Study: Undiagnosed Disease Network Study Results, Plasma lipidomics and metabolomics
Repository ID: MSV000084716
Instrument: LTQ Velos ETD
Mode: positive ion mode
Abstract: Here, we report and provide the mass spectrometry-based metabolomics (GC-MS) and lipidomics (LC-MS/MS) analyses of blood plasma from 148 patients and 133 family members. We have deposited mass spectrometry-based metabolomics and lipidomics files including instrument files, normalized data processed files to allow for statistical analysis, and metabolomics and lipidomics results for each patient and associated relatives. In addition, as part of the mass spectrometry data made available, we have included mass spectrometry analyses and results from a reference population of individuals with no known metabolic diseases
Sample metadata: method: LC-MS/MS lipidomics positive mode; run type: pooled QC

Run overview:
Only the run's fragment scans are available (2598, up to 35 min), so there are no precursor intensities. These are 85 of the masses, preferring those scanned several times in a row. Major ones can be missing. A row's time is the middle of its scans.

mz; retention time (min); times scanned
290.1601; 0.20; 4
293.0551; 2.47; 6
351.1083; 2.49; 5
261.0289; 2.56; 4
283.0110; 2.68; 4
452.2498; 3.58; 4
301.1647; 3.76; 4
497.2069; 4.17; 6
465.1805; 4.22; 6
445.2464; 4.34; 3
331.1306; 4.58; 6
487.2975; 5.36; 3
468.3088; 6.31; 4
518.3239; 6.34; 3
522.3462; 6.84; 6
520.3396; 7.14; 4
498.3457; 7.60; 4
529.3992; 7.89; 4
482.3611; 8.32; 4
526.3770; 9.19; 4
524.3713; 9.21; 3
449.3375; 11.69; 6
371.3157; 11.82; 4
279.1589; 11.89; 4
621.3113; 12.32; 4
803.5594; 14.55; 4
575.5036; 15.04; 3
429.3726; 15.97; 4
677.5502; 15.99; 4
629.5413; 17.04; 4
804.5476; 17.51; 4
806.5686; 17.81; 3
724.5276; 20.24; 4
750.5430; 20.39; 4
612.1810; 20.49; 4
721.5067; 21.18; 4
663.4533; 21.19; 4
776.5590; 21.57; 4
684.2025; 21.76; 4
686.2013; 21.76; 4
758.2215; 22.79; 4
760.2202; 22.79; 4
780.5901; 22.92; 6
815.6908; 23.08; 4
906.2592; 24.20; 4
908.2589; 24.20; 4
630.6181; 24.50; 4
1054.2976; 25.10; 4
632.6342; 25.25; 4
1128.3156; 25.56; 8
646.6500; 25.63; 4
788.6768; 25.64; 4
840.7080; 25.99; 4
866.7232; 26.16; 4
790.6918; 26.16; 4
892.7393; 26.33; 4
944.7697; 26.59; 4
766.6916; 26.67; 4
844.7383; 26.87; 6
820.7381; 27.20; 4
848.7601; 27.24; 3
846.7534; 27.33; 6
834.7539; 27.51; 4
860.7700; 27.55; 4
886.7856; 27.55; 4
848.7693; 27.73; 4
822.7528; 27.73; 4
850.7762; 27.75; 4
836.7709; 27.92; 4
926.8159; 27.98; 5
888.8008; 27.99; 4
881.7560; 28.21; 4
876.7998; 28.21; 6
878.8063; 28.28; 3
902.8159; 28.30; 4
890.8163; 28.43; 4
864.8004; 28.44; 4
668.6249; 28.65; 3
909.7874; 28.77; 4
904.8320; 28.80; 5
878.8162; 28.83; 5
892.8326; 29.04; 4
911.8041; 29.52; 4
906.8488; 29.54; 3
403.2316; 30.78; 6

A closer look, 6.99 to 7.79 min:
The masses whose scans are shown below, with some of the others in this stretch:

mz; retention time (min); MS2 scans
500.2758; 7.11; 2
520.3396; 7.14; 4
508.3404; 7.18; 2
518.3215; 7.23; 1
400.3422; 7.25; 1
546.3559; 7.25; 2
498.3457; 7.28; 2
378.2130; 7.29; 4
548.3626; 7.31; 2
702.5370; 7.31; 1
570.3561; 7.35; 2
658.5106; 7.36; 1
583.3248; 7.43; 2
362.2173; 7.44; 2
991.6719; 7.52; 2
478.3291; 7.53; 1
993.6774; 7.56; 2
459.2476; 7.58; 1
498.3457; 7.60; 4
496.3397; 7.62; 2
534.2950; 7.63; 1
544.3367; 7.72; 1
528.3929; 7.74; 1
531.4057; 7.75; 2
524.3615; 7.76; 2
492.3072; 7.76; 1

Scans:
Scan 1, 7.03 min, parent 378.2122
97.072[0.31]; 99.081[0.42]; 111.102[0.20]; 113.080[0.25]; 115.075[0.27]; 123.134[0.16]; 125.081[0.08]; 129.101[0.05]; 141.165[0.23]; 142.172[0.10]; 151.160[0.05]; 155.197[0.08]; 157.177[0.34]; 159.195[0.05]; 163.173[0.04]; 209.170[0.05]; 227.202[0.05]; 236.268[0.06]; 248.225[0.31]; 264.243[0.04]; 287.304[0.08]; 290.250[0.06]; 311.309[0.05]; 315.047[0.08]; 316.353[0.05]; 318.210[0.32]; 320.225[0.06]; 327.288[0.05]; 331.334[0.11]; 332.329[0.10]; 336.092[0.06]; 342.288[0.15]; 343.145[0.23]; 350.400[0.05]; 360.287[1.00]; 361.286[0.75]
Best ion formula, uncertain: C17H32NO8+. A better scan would help confirm this.

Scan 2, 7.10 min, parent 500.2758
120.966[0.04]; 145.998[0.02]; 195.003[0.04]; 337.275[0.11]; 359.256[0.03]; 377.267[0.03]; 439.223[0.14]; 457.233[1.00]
Tentatively the lipid LPE 18:2 (C23H44NO7P, [M+Na]+).
Fragment ions:
- 457.233 C21H39NaO7P+
- 439.223 C21H37NaO6P+
- 337.275 C21H37O3+

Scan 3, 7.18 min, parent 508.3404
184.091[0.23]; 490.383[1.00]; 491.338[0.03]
Best ion formula, uncertain: C25H51NO7P+. A better scan would help confirm this. Some main peaks are unassigned, so the spectrum may be mixed.

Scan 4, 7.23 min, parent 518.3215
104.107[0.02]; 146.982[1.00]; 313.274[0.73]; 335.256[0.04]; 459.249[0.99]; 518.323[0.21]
Tentatively the lipid LPC 16:0 (C24H50NO7P, [M+Na]+).
Fragment ions:
- 518.323 C24H50NNaO7P+ precursor
- 459.249 C21H41NaO7P+
- 313.274 C19H37O3+
- 146.982 C2H5NaO4P+

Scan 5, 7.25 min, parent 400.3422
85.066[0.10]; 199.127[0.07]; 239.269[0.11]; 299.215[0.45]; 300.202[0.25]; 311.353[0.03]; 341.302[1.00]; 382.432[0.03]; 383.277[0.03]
Best ion formula, uncertain: C23H46NO4+.

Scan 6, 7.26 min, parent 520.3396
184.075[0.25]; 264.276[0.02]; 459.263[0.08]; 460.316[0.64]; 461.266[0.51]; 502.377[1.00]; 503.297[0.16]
Best ion formula, uncertain: C26H51NO7P+. A better scan would help confirm this.

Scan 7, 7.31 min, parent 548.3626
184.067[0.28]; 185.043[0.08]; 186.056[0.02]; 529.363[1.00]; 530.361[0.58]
Best ion formula, uncertain: C28H53NO7P+. What was isolated is the M+2 isotope of that ion.

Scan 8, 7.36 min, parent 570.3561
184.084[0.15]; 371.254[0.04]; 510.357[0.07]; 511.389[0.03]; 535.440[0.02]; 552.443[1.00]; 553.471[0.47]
The ion is C30H53NO7P+. A better scan would help confirm this. Some main peaks are unassigned, so the spectrum may be mixed.

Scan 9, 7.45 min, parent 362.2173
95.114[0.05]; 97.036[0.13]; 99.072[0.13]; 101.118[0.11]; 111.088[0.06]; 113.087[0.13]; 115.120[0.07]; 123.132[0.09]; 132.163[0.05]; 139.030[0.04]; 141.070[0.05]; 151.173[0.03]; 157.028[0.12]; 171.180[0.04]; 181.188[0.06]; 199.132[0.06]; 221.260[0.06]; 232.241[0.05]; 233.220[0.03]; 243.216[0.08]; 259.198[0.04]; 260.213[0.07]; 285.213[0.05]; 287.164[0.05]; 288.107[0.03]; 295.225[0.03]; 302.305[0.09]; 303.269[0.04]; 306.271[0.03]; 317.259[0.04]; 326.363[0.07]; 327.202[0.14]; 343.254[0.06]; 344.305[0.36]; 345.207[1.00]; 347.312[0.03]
The ion is C17H32NO7+. A better scan would help confirm this.

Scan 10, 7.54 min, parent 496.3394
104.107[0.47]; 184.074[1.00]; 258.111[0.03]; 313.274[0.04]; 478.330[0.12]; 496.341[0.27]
LPC 16:0, C24H50NO7P, [M+H]+; lysophosphatidylcholine by its class-specific fragments.
Fragment ions:
- 496.341 C24H51NO7P+ precursor
- 478.330 C24H49NO6P+
- 184.074 C5H15NO4P+
- 104.107 C5H14NO+

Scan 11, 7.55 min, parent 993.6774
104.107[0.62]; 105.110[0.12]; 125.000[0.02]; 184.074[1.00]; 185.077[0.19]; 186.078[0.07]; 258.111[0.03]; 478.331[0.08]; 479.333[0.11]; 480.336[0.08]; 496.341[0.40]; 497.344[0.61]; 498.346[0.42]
Best ion formula, uncertain: C48H101N2O14P2+. What was isolated is the M+2 isotope of that ion.

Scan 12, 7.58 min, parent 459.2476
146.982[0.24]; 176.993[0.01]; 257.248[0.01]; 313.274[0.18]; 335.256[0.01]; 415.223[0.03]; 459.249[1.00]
[M+Na]+ of C21H41O7P; a weak lead is C=COP(=O)(O)OCC(O)COC(=O)CCCCCCCCCCCCCCC or something close to it. Likely class: Glycerophospholipids.
Structure candidates for C21H41O7P [M+Na]+, most likely first:
- C=COP(=O)(O)OCC(O)COC(=O)CCCCCCCCCCCCCCC (0.25)
- CCCCCCCCCCCCCCCC(=O)OCC(O)COP1(=O)OCCO1 (in silico) (0.10)
- not listed (0.65)
Fragment ions:
- 459.249 C21H41NaO7P+ precursor
- 415.223 C19H37NaO6P+
- 313.274 C19H37O3+
- 146.982 C2H5NaO4P+

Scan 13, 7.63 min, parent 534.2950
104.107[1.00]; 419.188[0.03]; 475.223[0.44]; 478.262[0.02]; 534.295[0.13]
Elutes with scan 10, and together they fit one molecule, C24H50NO7P, as [M+H]+ there and [M+K]+ here. Tentatively the lipid LPC 16:0 (C24H50NO7P, [M+K]+).
Fragment ions:
- 534.295 C24H50KNO7P+ precursor
- 475.223 C21H41KO7P+
- 104.107 C5H14NO+

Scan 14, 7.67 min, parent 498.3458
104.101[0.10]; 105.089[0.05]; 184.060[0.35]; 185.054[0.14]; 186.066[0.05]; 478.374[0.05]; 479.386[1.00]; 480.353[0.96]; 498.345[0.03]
Best ion formula, uncertain: C24H51NO7P+. What was isolated is the M+2 isotope of that ion.

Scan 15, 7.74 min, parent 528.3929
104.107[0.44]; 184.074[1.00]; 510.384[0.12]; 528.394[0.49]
Neutral losses: H2O to 510.384. By mass alone: 104.107 C5H14NO+. Often a marker: 104.107 (choline); isomers are possible.

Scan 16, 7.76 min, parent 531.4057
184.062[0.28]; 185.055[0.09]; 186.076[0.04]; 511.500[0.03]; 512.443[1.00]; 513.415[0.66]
Best ion formula, uncertain: C33H55O5+. A better scan would help confirm this. Some main peaks are unassigned, so the spectrum may be mixed.

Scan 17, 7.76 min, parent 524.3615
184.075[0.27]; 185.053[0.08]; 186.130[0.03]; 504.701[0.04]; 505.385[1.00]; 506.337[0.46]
The ion is C26H53NO7P+. What was isolated is the M+2 isotope of that ion.

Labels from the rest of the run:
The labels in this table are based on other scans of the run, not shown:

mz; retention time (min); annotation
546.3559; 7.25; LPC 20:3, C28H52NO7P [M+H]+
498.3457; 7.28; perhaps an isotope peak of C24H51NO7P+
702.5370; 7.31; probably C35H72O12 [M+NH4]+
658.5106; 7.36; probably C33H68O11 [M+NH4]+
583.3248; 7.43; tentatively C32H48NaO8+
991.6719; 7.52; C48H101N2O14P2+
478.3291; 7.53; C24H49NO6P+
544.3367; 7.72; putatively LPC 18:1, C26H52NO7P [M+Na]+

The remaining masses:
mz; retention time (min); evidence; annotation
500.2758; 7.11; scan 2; tentatively LPE 18:2, C23H44NO7P [M+Na]+
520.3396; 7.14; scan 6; tentatively C26H51NO7P+
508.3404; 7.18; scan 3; tentatively C25H51NO7P+ (the spectrum may be mixed)
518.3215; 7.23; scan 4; tentatively LPC 16:0, C24H50NO7P [M+Na]+
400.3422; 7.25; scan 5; tentatively C23H46NO4+
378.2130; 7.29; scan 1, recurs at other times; tentatively C17H32NO8+ (perhaps background, or a peak's tail)
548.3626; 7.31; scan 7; perhaps an isotope peak of C28H53NO7P+
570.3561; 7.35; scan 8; probably C30H53NO7P+ (the spectrum may be mixed)
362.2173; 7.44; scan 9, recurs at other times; probably C17H32NO7+ (perhaps background, or a peak's tail)
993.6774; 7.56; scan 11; perhaps an isotope peak of C48H101N2O14P2+
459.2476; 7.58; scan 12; tentatively C=COP(=O)(O)OCC(O)COC(=O)CCCCCCCCCCCCCCC or an isomer, C21H41O7P [M+Na]+
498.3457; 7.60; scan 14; perhaps an isotope peak of C24H51NO7P+
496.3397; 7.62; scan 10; LPC 16:0, C24H50NO7P [M+H]+
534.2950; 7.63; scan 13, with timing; probably [M+K]+ of the molecule that gives 496.3397 (LPC 16:0)
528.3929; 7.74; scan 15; unlabelled
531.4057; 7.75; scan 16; tentatively C33H55O5+ (the spectrum may be mixed)
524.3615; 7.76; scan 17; perhaps an isotope peak of C26H53NO7P+
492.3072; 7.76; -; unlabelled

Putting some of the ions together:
- At 7.62 min, 2 masses probably come from one molecule, LPC 16:0 (C24H50NO7P): 496.3397 [M+H]+ and 534.2950 [M+K]+.